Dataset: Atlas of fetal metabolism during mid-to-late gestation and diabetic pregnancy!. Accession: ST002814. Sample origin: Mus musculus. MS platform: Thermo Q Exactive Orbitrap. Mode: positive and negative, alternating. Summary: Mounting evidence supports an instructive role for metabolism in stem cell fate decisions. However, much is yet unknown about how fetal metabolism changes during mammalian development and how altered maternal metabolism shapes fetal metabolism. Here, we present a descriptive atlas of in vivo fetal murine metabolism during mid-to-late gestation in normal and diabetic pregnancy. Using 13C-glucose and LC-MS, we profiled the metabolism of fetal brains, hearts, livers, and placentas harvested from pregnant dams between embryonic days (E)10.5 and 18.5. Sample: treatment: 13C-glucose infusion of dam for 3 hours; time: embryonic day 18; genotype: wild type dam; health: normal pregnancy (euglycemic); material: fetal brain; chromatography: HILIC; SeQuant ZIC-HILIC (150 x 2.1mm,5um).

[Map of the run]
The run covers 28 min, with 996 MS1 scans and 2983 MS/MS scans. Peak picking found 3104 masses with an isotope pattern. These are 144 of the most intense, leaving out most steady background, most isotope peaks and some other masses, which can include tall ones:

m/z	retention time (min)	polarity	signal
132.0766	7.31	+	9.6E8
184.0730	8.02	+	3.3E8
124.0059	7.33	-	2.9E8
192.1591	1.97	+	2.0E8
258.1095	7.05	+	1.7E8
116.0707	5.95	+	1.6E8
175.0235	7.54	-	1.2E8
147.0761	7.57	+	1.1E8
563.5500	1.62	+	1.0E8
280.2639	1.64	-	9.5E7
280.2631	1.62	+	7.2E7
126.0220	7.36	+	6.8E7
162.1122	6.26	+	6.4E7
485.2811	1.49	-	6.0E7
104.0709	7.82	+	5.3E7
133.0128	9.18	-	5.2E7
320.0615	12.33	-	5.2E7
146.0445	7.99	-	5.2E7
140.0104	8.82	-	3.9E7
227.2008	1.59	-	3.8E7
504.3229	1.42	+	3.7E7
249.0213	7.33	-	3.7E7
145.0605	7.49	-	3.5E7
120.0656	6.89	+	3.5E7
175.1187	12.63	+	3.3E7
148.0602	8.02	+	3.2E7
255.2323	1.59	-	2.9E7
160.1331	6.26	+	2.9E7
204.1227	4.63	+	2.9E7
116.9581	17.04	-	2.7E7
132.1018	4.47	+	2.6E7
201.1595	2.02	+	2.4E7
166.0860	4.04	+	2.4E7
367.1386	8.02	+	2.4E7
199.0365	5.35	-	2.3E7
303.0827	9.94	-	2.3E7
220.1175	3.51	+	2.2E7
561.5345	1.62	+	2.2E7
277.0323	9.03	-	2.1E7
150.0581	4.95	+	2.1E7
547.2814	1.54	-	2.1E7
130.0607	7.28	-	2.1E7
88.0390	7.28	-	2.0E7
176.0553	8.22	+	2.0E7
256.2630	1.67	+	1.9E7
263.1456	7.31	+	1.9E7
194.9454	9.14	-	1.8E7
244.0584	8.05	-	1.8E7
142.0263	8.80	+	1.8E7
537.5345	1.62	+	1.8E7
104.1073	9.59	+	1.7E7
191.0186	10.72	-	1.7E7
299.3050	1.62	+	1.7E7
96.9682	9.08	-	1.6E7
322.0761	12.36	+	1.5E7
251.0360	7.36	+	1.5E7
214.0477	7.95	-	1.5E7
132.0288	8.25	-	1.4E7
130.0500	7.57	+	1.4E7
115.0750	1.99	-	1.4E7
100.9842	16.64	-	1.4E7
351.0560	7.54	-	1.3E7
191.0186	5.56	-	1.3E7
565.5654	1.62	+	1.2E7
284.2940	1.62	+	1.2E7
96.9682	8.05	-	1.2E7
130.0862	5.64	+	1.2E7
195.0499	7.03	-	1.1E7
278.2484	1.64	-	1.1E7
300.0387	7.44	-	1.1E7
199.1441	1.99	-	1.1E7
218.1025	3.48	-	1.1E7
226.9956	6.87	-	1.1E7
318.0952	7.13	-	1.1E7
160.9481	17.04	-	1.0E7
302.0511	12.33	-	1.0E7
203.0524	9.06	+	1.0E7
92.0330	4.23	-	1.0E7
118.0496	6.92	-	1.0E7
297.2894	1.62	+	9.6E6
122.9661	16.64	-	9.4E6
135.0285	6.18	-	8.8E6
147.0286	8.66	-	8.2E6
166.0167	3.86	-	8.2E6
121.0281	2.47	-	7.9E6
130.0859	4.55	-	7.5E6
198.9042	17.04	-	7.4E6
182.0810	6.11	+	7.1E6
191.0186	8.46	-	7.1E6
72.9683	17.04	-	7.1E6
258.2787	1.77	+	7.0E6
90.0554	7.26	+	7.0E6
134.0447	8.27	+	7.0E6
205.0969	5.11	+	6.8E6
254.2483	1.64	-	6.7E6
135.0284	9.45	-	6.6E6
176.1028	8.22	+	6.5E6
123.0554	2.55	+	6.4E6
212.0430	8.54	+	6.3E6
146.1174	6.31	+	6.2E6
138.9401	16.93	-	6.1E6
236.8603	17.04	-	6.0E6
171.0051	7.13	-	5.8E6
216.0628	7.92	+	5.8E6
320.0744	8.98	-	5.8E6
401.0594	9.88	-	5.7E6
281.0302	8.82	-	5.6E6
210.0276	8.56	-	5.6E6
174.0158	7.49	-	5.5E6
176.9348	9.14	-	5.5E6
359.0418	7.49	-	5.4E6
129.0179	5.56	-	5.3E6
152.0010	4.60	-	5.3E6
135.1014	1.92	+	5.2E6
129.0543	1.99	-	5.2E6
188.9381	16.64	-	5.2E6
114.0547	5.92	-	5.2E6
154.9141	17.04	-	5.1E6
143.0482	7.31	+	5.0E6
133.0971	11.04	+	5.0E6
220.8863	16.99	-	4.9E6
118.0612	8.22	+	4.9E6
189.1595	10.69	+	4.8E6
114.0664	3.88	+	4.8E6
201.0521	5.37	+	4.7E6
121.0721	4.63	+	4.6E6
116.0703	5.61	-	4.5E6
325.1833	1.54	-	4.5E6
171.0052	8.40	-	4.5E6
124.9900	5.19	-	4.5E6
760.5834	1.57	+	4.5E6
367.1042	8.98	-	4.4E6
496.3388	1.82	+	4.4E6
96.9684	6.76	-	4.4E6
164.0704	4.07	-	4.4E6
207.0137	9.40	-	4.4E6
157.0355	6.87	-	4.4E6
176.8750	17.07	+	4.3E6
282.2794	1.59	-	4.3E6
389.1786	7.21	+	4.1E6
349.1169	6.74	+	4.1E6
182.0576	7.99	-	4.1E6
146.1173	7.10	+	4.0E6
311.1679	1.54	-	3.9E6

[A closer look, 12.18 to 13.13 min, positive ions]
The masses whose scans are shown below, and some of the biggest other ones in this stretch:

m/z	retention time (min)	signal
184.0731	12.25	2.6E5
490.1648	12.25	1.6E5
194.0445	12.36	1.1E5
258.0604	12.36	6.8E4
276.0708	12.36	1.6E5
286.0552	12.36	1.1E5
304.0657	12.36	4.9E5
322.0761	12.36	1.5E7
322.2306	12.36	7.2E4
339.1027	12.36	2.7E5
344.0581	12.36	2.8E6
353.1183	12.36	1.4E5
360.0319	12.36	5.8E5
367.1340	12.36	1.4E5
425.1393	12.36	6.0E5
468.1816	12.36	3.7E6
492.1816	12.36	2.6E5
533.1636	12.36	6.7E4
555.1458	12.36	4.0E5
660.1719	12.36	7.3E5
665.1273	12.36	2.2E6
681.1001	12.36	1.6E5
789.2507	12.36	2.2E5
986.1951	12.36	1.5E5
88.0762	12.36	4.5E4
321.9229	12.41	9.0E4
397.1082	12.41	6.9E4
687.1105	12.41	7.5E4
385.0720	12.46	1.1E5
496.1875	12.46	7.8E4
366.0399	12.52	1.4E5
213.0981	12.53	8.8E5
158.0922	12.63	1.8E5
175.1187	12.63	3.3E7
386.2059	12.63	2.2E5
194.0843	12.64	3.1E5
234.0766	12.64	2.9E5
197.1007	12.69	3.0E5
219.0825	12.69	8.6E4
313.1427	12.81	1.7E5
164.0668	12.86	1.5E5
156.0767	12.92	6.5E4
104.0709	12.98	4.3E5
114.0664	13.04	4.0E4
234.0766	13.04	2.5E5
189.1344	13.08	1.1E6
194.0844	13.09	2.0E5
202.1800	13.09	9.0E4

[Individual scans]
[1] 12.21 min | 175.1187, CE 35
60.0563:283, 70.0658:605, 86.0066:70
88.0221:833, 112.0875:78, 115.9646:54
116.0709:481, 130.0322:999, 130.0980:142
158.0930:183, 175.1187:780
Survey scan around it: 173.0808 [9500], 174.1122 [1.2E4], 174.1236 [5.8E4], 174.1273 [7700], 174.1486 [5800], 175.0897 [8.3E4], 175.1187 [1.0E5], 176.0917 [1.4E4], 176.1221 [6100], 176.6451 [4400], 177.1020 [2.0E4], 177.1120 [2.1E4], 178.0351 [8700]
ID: [M+H]+ of C6H14N4O2, probably Arginine, NC(N)=NCCCC(N)C(=O)O.

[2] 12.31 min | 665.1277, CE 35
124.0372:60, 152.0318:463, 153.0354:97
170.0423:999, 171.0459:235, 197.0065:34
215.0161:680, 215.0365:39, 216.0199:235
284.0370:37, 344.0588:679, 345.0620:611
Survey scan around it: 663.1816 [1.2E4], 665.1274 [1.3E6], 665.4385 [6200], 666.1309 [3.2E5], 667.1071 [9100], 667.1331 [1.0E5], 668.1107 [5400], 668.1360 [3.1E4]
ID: Best ion formula, uncertain: C22H30N2NaO20+. Estimated probability 0.59.
Assigned peaks:
  124.0372: C4H7NNaO2+
  152.0318: C5H7NNaO3+
  170.0423: C5H9NNaO4+
  344.0588: C11H15NNaO10+

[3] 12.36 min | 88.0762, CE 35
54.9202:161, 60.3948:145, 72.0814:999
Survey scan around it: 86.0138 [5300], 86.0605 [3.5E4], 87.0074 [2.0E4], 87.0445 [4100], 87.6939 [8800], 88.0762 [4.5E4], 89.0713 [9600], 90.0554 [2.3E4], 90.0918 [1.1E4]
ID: Ion formula C4H10NO+; adduct and structure open.

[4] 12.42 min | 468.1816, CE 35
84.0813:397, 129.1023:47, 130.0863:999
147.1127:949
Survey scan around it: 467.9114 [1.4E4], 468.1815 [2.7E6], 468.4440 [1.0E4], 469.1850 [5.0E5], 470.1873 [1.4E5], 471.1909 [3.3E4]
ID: Candidate ion formulas, none certain: C17H30N3O12+, score 0.65. If right, neutral C17H29N3O12, [M+H]+. Under C17H30N3O12+: fragment formulas: 147.1127 C6H15N2O2+, 130.0863 C6H12NO2+, 129.1023 C6H13N2O+, 84.0813 C5H10N+.

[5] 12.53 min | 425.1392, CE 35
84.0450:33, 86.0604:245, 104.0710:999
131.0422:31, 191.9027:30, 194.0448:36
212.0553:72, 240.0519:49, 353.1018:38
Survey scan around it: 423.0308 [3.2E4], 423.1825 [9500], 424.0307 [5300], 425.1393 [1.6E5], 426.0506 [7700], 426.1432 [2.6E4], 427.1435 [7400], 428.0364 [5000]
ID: By mass alone: 104.0710 C4H10NO2+, 86.0604 C4H8NO+.

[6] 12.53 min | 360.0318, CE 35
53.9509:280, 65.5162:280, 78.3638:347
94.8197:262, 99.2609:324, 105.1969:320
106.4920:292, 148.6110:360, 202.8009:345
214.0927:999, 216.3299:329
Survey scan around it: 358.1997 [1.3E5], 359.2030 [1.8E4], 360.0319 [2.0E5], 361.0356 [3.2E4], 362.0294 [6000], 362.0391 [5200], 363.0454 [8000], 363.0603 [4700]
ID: Ion formula C11H15KNO10+; adduct and structure open. This ion alone may not settle the call. Some main peaks are unassigned, so the spectrum may be mixed.

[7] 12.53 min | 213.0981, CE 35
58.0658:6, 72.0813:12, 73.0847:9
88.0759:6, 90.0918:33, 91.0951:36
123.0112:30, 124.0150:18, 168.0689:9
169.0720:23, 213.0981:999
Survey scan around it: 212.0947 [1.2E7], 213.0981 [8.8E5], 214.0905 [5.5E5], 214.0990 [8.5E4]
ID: Ion formula C7H18NO4S+; adduct and structure open. Estimated probability 0.98. Likely class: Organic sulfonic acids and derivatives. The selected precursor is its M+1 isotope peak.

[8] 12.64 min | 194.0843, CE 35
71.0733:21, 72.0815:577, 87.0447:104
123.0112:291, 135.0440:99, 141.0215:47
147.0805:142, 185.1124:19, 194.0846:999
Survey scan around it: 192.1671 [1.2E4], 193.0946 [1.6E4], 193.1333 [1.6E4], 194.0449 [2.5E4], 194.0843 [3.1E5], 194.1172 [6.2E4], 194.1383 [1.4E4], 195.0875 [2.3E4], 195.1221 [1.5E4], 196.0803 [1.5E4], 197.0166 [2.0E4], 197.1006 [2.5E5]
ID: Best ion formula, uncertain: C7H16NO3S+. Estimated probability 0.77.
Assigned peaks:
  72.0815: C4H10N+
  87.0447: C4H7O2+
  123.0112: C3H7O3S+ loss of C4H9N
  194.0846: precursor

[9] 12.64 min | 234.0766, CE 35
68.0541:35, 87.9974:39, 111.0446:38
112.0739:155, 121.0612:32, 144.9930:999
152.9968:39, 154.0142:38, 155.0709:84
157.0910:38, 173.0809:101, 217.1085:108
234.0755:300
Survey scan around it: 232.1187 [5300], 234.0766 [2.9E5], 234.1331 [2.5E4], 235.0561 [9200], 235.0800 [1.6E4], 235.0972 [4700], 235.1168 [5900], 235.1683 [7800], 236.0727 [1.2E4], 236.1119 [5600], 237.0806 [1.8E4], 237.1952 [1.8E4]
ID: Tentatively C[N+](C)(CCO)CCCS(=O)(=O)[O-] (C7H17NO4S, [M+Na]+). Estimated probability 0.59.
Structure candidates for C7H17NO4S [M+Na]+, most likely first:
  C[N+](C)(CCO)CCCS(=O)(=O)[O-], p=0.59
  none of these, p=0.41
Assigned peaks:
  112.0739: C4H11NNaO+
  144.9930: C3H6NaO3S+ loss of C4H11NO
  234.0755: precursor

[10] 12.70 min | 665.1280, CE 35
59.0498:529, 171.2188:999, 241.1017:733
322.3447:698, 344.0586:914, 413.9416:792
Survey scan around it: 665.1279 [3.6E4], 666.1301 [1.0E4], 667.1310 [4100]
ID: Appears at about the same time as scan 6, and the two masses fit one molecule, C11H15NO10, as [M+K]+ there and [2M+Na]+ here. The ion is then C22H30N2NaO20+.
Assigned peaks:
  59.0498: C3H7O+
  241.1017: C19H13+
  344.0586: C11H15NNaO10+

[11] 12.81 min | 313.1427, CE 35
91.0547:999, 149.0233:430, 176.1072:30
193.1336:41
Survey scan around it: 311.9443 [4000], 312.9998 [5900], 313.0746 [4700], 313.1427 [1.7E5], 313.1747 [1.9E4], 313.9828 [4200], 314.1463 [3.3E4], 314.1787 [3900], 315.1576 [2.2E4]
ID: [M+H]+ of C19H20O4; probably Benzyl butyl phthalate, CCCCOC(=O)c1ccccc1C(=O)OCc1ccccc1 or a near isomer. Estimated probability 0.86. Likely class: Benzene and substituted derivatives.
Assigned peaks:
  91.0547: C7H7+
  149.0233: C8H5O3+

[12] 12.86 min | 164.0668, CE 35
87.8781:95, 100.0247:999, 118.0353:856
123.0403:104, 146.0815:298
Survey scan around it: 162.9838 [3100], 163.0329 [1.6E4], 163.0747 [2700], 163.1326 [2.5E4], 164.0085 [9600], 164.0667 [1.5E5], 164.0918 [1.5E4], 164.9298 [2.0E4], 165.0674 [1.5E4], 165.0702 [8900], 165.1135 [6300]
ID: Reads as magnesium adduct ion (MgC6H10N3O+). Estimated probability 0.65.

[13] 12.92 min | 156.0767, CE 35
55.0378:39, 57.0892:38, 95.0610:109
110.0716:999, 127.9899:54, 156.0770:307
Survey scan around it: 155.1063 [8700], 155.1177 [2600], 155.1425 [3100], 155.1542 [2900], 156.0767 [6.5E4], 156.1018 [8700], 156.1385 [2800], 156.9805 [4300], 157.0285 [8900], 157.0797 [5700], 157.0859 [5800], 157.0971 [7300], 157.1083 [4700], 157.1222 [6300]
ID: Likely formula C6H9N3O2 ([M+H]+, ion C6H10N3O2+). Estimated probability 0.76.
Structure candidates for C6H9N3O2 [M+H]+, most likely first:
  histidine, NC(Cc1c[nH]cn1)C(=O)O, p=0.38
  Cc1ncc(N)n1CC(=O)O (in silico), p=0.07
  3-(1-Pyrazolyl)-alanine, NC(Cn1cccn1)C(=O)O, p=0.05
  none of these, p=0.50
Assigned peaks:
  95.0610: C5H7N2+ loss of CH3NO2
  110.0716: C5H8N3+ loss of CH2O2
  156.0770: precursor

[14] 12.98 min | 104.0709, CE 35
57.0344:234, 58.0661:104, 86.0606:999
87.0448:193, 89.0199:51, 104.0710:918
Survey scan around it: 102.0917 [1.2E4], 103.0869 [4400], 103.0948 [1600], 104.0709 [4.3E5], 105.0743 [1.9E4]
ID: Tentatively 3-aminoisobutanoic acid, CC(CN)C(=O)O (C4H9NO2, [M+H]+). Estimated probability 0.62.
Structure candidates for C4H9NO2 [M+H]+, most likely first:
  3-aminoisobutanoic acid, CC(CN)C(=O)O, p=0.62
  none of these, p=0.38
Assigned peaks:
  57.0344: C3H5O+ loss of CH5NO
  58.0661: C3H8N+ loss of CH2O2
  86.0606: C4H8NO+ loss of H2O
  87.0448: C4H7O2+ loss of NH3
  104.0710: precursor

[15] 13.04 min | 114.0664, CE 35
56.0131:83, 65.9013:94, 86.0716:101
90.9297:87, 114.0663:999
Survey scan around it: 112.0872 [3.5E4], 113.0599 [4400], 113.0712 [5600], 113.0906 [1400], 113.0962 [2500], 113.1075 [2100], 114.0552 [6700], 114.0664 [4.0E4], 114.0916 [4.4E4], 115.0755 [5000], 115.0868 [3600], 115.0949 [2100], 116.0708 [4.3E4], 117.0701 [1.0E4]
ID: Likely formula C4H7N3O ([M+H]+, ion C4H8N3O+). Estimated probability 0.77. The spectrum may be mixed.
Structure candidates for C4H7N3O [M+H]+, most likely first:
  Creatinine, CN1CC(=O)NC1=N, p=0.27
  none of these, p=0.73
Assigned peaks:
  56.0131: C2H2NO+ loss of C2H6N2
  86.0716: C3H8N3+ loss of CO
  114.0663: precursor

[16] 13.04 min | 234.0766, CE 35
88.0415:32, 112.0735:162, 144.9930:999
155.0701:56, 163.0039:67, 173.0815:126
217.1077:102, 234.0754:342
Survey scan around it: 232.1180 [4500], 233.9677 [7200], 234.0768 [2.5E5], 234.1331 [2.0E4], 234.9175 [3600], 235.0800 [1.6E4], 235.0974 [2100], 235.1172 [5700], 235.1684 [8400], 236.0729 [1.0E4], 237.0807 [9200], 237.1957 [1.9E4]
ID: Tentatively C[N+](C)(CCO)CCCS(=O)(=O)[O-] (C7H17NO4S, [M+Na]+). Estimated probability 0.59. Likely class: Organic sulfonic acids and derivatives.
Structure candidates for C7H17NO4S [M+Na]+, most likely first:
  C[N+](C)(CCO)CCCS(=O)(=O)[O-], p=0.59
  none of these, p=0.41
Assigned peaks:
  112.0735: C4H11NNaO+
  144.9930: C3H6NaO3S+ loss of C4H11NO
  163.0039: C3H8NaO4S+ loss of C4H9N
  234.0754: precursor

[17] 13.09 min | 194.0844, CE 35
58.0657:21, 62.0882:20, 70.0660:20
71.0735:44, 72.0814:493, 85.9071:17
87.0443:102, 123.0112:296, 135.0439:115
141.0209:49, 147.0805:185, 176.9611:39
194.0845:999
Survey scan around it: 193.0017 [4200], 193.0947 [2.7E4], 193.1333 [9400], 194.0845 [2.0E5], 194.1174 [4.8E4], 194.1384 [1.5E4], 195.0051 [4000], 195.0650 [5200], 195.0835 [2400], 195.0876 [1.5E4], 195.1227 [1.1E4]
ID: Best ion formula, uncertain: C7H16NO3S+. Estimated probability 0.77.
Assigned peaks:
  58.0657: C3H8N+
  70.0660: C4H8N+
  72.0814: C4H10N+
  87.0443: C4H7O2+
  123.0112: C3H7O3S+ loss of C4H9N
  194.0845: precursor

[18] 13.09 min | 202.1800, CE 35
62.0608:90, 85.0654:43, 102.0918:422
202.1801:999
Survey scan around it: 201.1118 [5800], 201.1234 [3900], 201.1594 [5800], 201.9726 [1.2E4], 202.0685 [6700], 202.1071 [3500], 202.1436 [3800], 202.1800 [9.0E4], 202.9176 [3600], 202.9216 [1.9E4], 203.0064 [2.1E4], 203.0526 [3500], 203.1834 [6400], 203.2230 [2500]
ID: [M+H]+ of C11H23NO2, probably 4-Hydroxy-1-(2-hydroxyethyl)-2,2,6,6-tetramethylpiperidine, CC1(C)CC(O)CC(C)(C)N1CCO. Estimated probability 0.78. Likely class: Piperidines.
Structure candidates for C11H23NO2 [M+H]+, most likely first:
  4-Hydroxy-1-(2-hydroxyethyl)-2,2,6,6-tetramethylpiperidine, CC1(C)CC(O)CC(C)(C)N1CCO, p=0.78
  1-(2-hydroxyethyl)-2,2,5,6-tetramethylpiperidin-4-ol, CC1C(O)CC(C)(C)N(CCO)C1C, p=0.04
  1-(2-hydroxyethyl)-2,2,5,5-tetramethylpiperidin-4-ol, CC1(C)CN(CCO)C(C)(C)CC1O, p=0.04
  none of these, p=0.14
Assigned peaks:
  62.0608: C2H8NO+
  85.0654: C5H9O+
  102.0918: C5H12NO+
  202.1801: precursor

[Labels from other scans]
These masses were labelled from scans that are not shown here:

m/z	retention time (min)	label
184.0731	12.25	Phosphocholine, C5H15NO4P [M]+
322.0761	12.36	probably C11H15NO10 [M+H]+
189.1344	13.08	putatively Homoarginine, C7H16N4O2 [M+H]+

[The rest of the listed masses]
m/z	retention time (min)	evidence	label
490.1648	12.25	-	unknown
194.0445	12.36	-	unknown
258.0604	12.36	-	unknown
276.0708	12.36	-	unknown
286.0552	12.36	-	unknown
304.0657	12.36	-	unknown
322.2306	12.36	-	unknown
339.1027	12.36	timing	probably [M+NH4]+ of the molecule that gives 322.0761 (C11H15NO10)
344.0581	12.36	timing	probably [M+Na]+ of the molecule that gives 322.0761 (C11H15NO10)
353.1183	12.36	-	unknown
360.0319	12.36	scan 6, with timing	probably [M+K]+ of the molecule that gives 322.0761 (C11H15NO10)
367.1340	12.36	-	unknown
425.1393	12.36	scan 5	unknown
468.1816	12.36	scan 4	unknown
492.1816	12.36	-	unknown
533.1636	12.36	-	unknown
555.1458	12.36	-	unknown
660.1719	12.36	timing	probably [2M+NH4]+ of the molecule that gives 322.0761 (C11H15NO10)
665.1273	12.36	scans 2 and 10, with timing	probably [2M+Na]+ of the molecule that gives 322.0761 (C11H15NO10)
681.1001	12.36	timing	probably [2M+K]+ of the molecule that gives 322.0761 (C11H15NO10)
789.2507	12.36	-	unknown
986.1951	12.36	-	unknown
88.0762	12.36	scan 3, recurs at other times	probably C4H10NO+ (perhaps background, or a peak's tail)
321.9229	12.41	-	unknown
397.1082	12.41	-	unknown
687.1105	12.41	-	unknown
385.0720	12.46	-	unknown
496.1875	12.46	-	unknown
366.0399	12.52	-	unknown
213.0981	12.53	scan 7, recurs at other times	perhaps an isotope peak of C7H18NO4S+ (perhaps background, or a peak's tail)
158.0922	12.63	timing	probably [M+H-NH3]+ of the molecule that gives 175.1187 (likely Arginine)
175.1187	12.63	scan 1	likely Arginine, C6H14N4O2 [M+H]+
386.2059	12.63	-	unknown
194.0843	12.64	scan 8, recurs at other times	tentatively C7H16NO3S+ (perhaps background, or a peak's tail)
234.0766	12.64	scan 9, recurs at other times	tentatively C[N+](C)(CCO)CCCS(=O)(=O)[O-], C7H17NO4S [M+Na]+, usually a lab contaminant (perhaps background, or a peak's tail)
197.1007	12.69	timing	probably [M+Na]+ of the molecule that gives 175.1187 (likely Arginine)
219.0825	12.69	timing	probably [M+2Na-H]+ of the molecule that gives 175.1187 (likely Arginine)
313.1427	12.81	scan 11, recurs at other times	likely Benzyl butyl phthalate or an isomer, C19H20O4 [M+H]+, usually a lab contaminant (perhaps background, or a peak's tail)
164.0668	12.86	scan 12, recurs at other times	probably a magnesium adduct ion (perhaps background, or a peak's tail)
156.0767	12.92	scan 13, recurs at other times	probably C6H9N3O2 [M+H]+ (perhaps background, or a peak's tail)
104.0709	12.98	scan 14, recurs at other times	tentatively 3-aminoisobutanoic acid, C4H9NO2 [M+H]+ (perhaps background, or a peak's tail)
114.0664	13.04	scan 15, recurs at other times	probably C4H7N3O [M+H]+ (the spectrum may be mixed) (perhaps background, or a peak's tail)
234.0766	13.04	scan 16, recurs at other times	tentatively C[N+](C)(CCO)CCCS(=O)(=O)[O-], C7H17NO4S [M+Na]+, usually a lab contaminant (perhaps background, or a peak's tail)
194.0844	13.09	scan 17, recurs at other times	tentatively C7H16NO3S+ (perhaps background, or a peak's tail)
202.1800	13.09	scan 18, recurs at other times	likely 4-Hydroxy-1-(2-hydroxyethyl)-2,2,6,6-tetramethylpiperidine, C11H23NO2 [M+H]+, usually a lab contaminant (perhaps background, or a peak's tail)

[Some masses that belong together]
- At 12.36 min, 7 masses probably come from one molecule, C11H15NO10: 322.0761 [M+H]+, 344.0581 [M+Na]+, 339.1027 [M+NH4]+, 360.0319 [M+K]+, 665.1273 [2M+Na]+, 660.1719 [2M+NH4]+ and 681.1001 [2M+K]+.
- At 12.63 min, 4 masses probably come from one molecule, likely Arginine (C6H14N4O2): 175.1187 [M+H]+, 197.1007 [M+Na]+, 219.0825 [M+2Na-H]+ and 158.0922 [M+H-NH3]+.